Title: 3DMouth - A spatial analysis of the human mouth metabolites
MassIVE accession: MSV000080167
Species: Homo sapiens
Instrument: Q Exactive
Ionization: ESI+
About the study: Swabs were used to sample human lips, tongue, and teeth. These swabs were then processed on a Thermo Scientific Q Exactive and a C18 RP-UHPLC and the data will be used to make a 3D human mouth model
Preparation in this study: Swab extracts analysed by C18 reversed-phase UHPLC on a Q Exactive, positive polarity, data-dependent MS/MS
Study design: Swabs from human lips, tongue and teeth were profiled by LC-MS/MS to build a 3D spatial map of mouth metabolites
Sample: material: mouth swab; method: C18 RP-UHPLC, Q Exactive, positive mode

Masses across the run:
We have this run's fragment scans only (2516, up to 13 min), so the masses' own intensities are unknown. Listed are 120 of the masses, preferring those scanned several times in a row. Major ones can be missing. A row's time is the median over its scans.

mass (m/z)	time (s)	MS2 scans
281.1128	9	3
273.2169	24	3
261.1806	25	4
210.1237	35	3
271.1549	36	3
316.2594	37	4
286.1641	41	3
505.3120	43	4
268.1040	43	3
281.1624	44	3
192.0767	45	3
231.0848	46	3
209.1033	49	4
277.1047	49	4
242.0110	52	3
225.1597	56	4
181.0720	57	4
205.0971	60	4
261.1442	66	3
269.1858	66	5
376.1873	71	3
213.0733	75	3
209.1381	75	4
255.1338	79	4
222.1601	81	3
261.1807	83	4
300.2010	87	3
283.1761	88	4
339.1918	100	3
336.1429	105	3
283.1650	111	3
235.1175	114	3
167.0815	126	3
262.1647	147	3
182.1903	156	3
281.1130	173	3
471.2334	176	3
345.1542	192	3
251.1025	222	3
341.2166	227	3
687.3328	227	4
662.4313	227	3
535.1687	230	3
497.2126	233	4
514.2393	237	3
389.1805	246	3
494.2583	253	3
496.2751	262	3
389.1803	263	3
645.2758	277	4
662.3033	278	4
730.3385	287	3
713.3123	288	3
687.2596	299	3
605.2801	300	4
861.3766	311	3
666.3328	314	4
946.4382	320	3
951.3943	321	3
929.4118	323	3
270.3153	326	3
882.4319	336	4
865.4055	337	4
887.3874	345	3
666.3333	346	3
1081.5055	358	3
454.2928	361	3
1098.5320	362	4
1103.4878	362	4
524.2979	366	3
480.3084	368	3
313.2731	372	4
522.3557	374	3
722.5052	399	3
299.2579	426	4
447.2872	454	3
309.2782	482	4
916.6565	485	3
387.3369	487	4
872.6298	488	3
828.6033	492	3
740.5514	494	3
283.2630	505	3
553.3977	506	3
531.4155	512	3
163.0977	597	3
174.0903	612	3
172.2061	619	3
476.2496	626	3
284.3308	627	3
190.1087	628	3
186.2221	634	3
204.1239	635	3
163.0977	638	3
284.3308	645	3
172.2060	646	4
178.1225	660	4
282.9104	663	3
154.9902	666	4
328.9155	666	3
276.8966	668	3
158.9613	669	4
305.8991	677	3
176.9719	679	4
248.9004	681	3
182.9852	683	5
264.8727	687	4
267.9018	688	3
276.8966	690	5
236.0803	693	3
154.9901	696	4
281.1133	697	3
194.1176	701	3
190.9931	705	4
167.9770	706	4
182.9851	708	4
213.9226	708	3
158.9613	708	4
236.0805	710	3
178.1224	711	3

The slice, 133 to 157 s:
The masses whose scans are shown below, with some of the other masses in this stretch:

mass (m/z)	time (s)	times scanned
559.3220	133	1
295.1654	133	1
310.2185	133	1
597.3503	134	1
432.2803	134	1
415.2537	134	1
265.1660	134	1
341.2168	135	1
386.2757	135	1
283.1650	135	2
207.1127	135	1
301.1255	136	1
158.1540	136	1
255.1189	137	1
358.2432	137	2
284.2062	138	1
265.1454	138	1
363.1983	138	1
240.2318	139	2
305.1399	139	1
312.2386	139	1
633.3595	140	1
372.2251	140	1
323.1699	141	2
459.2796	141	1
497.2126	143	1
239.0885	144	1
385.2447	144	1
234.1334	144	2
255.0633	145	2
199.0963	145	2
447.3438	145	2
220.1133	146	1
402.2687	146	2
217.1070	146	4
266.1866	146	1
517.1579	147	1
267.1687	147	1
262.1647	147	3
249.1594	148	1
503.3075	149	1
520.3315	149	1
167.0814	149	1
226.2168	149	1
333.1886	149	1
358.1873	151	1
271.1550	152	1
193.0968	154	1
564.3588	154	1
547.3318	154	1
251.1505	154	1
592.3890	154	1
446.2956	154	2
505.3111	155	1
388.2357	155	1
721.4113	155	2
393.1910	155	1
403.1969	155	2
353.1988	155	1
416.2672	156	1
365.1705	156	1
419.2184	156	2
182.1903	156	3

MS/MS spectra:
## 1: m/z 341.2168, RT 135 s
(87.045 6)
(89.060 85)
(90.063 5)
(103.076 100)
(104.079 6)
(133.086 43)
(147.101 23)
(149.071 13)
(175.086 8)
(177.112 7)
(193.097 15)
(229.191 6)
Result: [M+H]+ of C15H32O8; a weak lead is COCCOCCOCCOCCOCCOCCOCCO or something close to it. Likely class: Organooxygen compounds.
Fragment ions:
- 87.045 C4H7O2+
- 89.060 C4H9O2+
- 103.076 C5H11O2+
- 133.086 C6H13O3+
- 147.101 C7H15O3+
- 177.112 C8H17O4+
Chance of each structure for C15H32O8 [M+H]+:
- COCCOCCOCCOCCOCCOCCOCCO, p=40%
- none of these, p=60%

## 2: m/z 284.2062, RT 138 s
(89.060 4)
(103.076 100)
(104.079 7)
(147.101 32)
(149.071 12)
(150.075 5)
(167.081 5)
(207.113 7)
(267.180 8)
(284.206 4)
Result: Likely 2,5,8,11,14,17-Hexaoxaoctadecane, COCCOCCOCCOCCOCCOC (C12H26O6, [M+NH4]+).
Fragment ions:
- 89.060 C4H9O2+
- 103.076 C5H11O2+
- 147.101 C7H15O3+
- 267.180 C12H27O6+ loss of NH3
- 284.206 precursor
Chance of each structure for C12H26O6 [M+NH4]+:
- 2,5,8,11,14,17-Hexaoxaoctadecane, COCCOCCOCCOCCOCCOC, p=81%
- none of these, p=19%

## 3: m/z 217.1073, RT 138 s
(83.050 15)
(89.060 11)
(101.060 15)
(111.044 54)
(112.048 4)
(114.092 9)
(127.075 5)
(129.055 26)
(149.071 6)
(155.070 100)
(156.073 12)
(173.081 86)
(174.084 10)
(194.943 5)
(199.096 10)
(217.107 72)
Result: The ion is C10H17O5+.
Fragment ions:
- 83.050 C5H7O+
- 89.060 C4H9O2+
- 101.060 C5H9O2+
- 111.044 C6H7O2+
- 127.075 C7H11O2+ loss of C3H6O3
- 129.055 C6H9O3+ loss of C4H8O2
- 173.081 C8H13O4+ loss of C2H4O
- 199.096 C10H15O4+ loss of H2O
- 217.107 precursor

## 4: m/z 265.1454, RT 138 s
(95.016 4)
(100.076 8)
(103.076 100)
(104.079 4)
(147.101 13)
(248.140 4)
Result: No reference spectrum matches. No confident formula. Low-mass fragments fit 103.076 C5H11O2+.

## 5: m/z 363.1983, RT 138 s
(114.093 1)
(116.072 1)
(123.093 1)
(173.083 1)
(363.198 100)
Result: Appears at about the same time as scan 1, and together they fit one molecule, C15H32O8, as [M+H]+ there and [M+Na]+ here. The ion is then C15H32NaO8+.

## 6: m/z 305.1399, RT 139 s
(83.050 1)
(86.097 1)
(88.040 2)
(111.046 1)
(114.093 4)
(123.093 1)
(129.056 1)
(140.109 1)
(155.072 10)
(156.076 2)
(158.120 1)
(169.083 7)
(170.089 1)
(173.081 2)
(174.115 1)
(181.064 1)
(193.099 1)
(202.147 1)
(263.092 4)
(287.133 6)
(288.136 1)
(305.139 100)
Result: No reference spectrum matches. No confident formula. Low-mass fragments fit 173.081 C8H13O4+, 88.040 C3H6NO2+.

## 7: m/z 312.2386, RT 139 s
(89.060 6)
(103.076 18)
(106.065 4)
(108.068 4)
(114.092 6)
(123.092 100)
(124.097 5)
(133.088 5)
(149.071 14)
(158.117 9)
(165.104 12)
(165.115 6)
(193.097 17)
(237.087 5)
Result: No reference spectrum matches. No confident formula. Low-mass fragments fit 123.092 C7H11N2+, 103.076 C5H11O2+, 89.060 C4H9O2+.

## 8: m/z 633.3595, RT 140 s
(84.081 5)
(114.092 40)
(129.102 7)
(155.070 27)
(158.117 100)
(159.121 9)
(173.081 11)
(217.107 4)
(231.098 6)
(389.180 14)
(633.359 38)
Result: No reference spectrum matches. Candidate ion formulas, none certain: C30H53N2O12+, score 0.23. Low-mass fragments fit 114.092 C6H12NO+.

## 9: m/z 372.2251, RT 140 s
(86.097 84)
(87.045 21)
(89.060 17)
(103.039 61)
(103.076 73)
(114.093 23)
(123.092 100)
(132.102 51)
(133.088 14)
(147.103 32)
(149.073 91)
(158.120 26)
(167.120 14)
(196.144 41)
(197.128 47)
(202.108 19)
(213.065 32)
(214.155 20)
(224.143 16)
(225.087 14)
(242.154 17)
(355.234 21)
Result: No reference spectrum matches. No confident formula. Low-mass fragments fit 132.102 C6H14NO2+, 123.092 C7H11N2+, 103.076 C5H11O2+, 103.039 C4H7O3+, 89.060 C4H9O2+, 87.045 C4H7O2+, 86.097 C5H12N+.

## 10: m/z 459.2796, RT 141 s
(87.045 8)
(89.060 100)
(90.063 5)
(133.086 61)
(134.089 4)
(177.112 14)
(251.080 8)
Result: Likely decaethylene glycol, OCCOCCOCCOCCOCCOCCOCCOCCOCCOCCO (C20H42O11, [M+H]+). Likely class: Organooxygen compounds.
Fragment ions:
- 87.045 C4H7O2+
- 89.060 C4H9O2+
- 133.086 C6H13O3+
- 177.112 C8H17O4+
Chance of each structure for C20H42O11 [M+H]+:
- decaethylene glycol, OCCOCCOCCOCCOCCOCCOCCOCCOCCOCCO, p=90%
- none of these, p=10%

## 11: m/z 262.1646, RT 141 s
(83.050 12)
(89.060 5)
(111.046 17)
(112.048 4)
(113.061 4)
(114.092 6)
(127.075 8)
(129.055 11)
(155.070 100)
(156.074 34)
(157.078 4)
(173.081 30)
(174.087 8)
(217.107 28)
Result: Ion formula probably C12H24NO5+. A better scan would help confirm this. Some main peaks are unassigned, so the spectrum may be mixed.

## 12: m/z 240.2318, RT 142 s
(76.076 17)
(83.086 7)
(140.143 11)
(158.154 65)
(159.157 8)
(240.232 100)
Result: The ion is C15H30NO+. Likely class: Organonitrogen compounds.
Fragment ions:
- 76.076 C3H10NO+
- 83.086 C6H11+
- 140.143 C9H18N+
- 158.154 C9H20NO+ loss of C6H10
- 240.232 precursor

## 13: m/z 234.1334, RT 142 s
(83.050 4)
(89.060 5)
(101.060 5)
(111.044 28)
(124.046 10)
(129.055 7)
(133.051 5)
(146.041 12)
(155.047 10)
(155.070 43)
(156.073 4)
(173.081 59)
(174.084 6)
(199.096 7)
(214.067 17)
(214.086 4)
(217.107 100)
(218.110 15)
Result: The ion is C10H20NO5+.
Fragment ions:
- 83.050 C5H7O+
- 89.060 C4H9O2+
- 101.060 C5H9O2+
- 111.044 C6H7O2+
- 129.055 C6H9O3+
- 173.081 C8H13O4+ loss of C2H7NO
- 199.096 C10H15O4+ loss of H2O + NH3
- 217.107 C10H17O5+ loss of NH3

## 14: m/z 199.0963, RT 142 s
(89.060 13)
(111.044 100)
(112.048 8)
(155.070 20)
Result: The ion is C10H15O4+.
Fragment ions:
- 89.060 C4H9O2+
- 111.044 C6H7O2+ loss of C4H8O2

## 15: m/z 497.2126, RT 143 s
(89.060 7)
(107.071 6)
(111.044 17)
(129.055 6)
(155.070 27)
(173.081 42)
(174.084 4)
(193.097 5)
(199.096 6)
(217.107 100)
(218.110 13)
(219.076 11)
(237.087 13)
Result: Reads as magnesium adduct ion (MgC17H37N4O9S+).

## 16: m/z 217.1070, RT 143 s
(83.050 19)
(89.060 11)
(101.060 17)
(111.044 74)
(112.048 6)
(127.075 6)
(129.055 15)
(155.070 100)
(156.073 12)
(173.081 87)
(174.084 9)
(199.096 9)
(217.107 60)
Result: The ion is C10H17O5+.
Fragment ions:
- 83.050 C5H7O+
- 89.060 C4H9O2+
- 101.060 C5H9O2+
- 111.044 C6H7O2+
- 127.075 C7H11O2+ loss of C3H6O3
- 129.055 C6H9O3+ loss of C4H8O2
- 173.081 C8H13O4+ loss of C2H4O
- 199.096 C10H15O4+ loss of H2O
- 217.107 precursor

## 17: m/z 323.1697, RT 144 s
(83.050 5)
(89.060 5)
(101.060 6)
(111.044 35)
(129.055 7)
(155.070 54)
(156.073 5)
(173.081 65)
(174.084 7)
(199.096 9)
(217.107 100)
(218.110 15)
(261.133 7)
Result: The ion is C14H27O8+. Likely class: Fatty Acyls.
Fragment ions:
- 83.050 C5H7O+
- 89.060 C4H9O2+
- 101.060 C5H9O2+
- 111.044 C6H7O2+
- 129.055 C6H9O3+
- 173.081 C8H13O4+
- 217.107 C10H17O5+

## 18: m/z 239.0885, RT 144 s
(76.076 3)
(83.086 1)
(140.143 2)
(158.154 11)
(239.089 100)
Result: The ion is C10H16NaO5+. This ion alone may not settle the call.

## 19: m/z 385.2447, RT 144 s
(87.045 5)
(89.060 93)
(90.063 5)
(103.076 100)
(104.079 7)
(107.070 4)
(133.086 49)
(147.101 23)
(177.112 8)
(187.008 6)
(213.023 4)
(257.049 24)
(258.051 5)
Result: [M+H]+ of C17H36O9; best candidate, uncertain: COCCOCCOCCOCCOCCOCCOCCOCCO. Likely class: Organooxygen compounds.
Fragment ions:
- 87.045 C4H7O2+
- 89.060 C4H9O2+
- 103.076 C5H11O2+
- 107.070 C4H11O3+
- 133.086 C6H13O3+
- 147.101 C7H15O3+
- 177.112 C8H17O4+
Chance of each structure for C17H36O9 [M+H]+:
- COCCOCCOCCOCCOCCOCCOCCOCCO, p=52%
- none of these, p=48%

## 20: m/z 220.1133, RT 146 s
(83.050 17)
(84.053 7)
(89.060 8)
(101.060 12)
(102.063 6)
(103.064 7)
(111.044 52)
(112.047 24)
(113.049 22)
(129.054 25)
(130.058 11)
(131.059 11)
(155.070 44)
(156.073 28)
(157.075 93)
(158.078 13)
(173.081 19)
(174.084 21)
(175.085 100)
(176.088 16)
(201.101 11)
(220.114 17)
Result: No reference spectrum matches. No confident formula. Low-mass fragments fit 101.060 C5H9O2+, 89.060 C4H9O2+, 83.050 C5H7O+.

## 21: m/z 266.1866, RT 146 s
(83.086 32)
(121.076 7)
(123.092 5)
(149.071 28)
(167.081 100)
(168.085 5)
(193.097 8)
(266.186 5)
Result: The ion is C14H24N3O2+. Likely class: Benzene and substituted derivatives.
Fragment ions:
- 83.086 C6H11+
- 121.076 C7H9N2+
- 123.092 C7H11N2+
- 149.071 C8H9N2O+
- 167.081 C8H11N2O2+ loss of C6H13N
- 193.097 C10H13N2O2+ loss of C4H11N
- 266.186 precursor

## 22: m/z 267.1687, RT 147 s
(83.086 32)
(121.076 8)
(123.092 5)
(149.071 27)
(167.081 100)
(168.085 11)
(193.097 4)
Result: Ion formula probably C14H23N2O3+.
Fragment ions:
- 83.086 C6H11+
- 121.076 C7H9N2+
- 123.092 C7H11N2+
- 149.071 C8H9N2O+
- 167.081 C8H11N2O2+
- 193.097 C10H13N2O2+ loss of C4H10O

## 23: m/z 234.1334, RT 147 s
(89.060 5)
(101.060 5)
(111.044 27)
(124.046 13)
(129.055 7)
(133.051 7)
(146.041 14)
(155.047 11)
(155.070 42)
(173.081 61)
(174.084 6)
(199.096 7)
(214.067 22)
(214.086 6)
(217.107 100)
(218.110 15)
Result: The ion is C10H20NO5+.
Fragment ions:
- 89.060 C4H9O2+
- 101.060 C5H9O2+
- 111.044 C6H7O2+
- 129.055 C6H9O3+
- 173.081 C8H13O4+ loss of C2H7NO
- 199.096 C10H15O4+ loss of H2O + NH3
- 217.107 C10H17O5+ loss of NH3

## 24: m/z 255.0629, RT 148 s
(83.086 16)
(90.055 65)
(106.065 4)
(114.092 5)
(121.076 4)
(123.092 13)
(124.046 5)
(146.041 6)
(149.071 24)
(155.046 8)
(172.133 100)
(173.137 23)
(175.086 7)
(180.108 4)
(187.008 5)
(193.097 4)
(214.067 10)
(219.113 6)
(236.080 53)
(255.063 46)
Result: The ion is C10H16KO5+. This ion alone may not settle the call. Some main peaks are unassigned, so the spectrum may be mixed.

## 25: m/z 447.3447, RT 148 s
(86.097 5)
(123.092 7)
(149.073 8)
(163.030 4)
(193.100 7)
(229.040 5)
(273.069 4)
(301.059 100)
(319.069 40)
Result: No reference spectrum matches. No confident formula. Low-mass fragments fit 123.092 C7H11N2+, 86.097 C5H12N+.

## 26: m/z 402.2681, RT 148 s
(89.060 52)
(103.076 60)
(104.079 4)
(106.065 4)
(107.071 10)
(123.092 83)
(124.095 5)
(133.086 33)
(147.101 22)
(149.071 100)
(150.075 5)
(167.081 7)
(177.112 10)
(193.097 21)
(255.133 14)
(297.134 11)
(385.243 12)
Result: Ion C17H40NO9+, likely [M+NH4]+ of C17H36O9; structure open. Some main peaks are unassigned, so the spectrum may be mixed.

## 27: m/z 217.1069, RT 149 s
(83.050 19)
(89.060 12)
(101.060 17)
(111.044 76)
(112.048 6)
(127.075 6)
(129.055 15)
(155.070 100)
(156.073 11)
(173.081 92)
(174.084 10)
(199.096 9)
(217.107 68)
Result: The ion is C10H17O5+.
Fragment ions:
- 83.050 C5H7O+
- 89.060 C4H9O2+
- 101.060 C5H9O2+
- 111.044 C6H7O2+
- 127.075 C7H11O2+ loss of C3H6O3
- 129.055 C6H9O3+ loss of C4H8O2
- 173.081 C8H13O4+ loss of C2H4O
- 199.096 C10H15O4+ loss of H2O
- 217.107 precursor

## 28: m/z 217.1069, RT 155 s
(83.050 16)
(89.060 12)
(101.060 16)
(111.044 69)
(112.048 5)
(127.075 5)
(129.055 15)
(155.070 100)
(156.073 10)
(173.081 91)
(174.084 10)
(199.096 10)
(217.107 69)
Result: The ion is C10H17O5+. Possibly formed in the source.
Fragment ions:
- 83.050 C5H7O+
- 89.060 C4H9O2+
- 101.060 C5H9O2+
- 111.044 C6H7O2+
- 127.075 C7H11O2+ loss of C3H6O3
- 129.055 C6H9O3+ loss of C4H8O2
- 173.081 C8H13O4+ loss of C2H4O
- 199.096 C10H15O4+ loss of H2O
- 217.107 precursor

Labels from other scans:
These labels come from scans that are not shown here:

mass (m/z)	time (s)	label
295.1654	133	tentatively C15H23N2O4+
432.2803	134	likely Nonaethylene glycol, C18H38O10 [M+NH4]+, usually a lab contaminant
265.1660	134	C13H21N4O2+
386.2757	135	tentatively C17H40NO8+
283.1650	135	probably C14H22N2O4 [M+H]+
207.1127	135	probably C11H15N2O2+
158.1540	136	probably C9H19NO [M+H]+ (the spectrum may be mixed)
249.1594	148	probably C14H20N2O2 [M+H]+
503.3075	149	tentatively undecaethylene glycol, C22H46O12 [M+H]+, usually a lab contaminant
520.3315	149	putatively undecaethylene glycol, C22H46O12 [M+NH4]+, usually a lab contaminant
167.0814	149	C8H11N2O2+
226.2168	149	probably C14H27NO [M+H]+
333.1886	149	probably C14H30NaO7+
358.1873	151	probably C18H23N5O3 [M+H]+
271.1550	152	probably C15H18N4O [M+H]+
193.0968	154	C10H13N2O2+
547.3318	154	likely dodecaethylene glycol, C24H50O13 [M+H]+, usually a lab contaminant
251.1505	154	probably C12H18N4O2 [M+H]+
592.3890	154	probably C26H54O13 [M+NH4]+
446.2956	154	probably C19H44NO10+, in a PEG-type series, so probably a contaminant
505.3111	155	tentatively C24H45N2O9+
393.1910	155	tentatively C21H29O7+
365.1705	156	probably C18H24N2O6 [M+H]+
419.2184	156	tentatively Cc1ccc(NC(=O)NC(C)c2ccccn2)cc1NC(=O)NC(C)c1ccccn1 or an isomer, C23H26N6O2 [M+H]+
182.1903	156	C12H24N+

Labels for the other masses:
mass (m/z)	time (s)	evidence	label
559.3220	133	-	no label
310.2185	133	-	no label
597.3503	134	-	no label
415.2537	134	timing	probably [M+H]+ of the molecule that gives 432.2803 (likely Nonaethylene glycol), usually a lab contaminant
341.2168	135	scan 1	tentatively COCCOCCOCCOCCOCCOCCOCCO or an isomer, C15H32O8 [M+H]+, usually a lab contaminant
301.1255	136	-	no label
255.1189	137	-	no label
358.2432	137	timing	probably [M+NH4]+ of the molecule that gives 341.2168 (tentatively COCCOCCOCCOCCOCCOCCOCCO or an isomer), usually a lab contaminant
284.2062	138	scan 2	likely 2,5,8,11,14,17-Hexaoxaoctadecane, C12H26O6 [M+NH4]+, usually a lab contaminant
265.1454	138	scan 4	no label
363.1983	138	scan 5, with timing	probably [M+Na]+ of the molecule that gives 341.2168 (tentatively COCCOCCOCCOCCOCCOCCOCCO or an isomer), usually a lab contaminant
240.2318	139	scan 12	C15H30NO+
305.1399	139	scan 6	no label
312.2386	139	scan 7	no label
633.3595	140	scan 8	no label
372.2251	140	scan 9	no label
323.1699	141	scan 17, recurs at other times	C14H27O8+ (perhaps background, or a peak's tail)
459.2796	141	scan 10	likely decaethylene glycol, C20H42O11 [M+H]+, usually a lab contaminant
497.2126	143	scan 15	probably a magnesium adduct ion
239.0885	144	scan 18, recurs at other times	probably C10H16NaO5+ (perhaps background, or a peak's tail)
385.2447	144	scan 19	tentatively COCCOCCOCCOCCOCCOCCOCCOCCO, C17H36O9 [M+H]+, usually a lab contaminant
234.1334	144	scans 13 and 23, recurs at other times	C10H20NO5+ (perhaps background, or a peak's tail)
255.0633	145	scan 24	probably C10H16KO5+ (the spectrum may be mixed)
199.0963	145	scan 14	C10H15O4+
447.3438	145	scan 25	no label
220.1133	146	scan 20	no label
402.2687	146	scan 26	probably C17H36O9 [M+NH4]+ (the spectrum may be mixed), in a PEG-type series, so probably a contaminant
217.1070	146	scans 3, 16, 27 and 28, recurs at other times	C10H17O5+ (perhaps background, or a peak's tail)
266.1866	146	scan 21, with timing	probably [M+NH4]+ of the molecule that gives 249.1594 (C14H20N2O2)
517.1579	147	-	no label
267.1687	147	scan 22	tentatively C14H23N2O3+
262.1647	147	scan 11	tentatively C12H24NO5+ (the spectrum may be mixed)
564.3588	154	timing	probably [M+NH4]+ of the molecule that gives 547.3318 (likely dodecaethylene glycol), usually a lab contaminant
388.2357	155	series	probably an ethoxylated polymer, one of a series 44.026 Da apart in neutral mass
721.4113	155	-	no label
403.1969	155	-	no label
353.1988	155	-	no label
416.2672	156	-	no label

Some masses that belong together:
- At 134 s, 2 masses probably come from one molecule, likely Nonaethylene glycol (C18H38O10), usually a lab contaminant: 432.2803 [M+NH4]+ and 415.2537 [M+H]+.
- At 135 s, 3 masses probably come from one molecule, tentatively COCCOCCOCCOCCOCCOCCOCCO or an isomer (C15H32O8), usually a lab contaminant: 341.2168 [M+H]+, 363.1983 [M+Na]+ and 358.2432 [M+NH4]+.
- At 148 s, 2 masses probably come from one molecule, C14H20N2O2: 249.1594 [M+H]+ and 266.1866 [M+NH4]+.
- At 154 s, 2 masses probably come from one molecule, likely dodecaethylene glycol (C24H50O13), usually a lab contaminant: 547.3318 [M+H]+ and 564.3588 [M+NH4]+.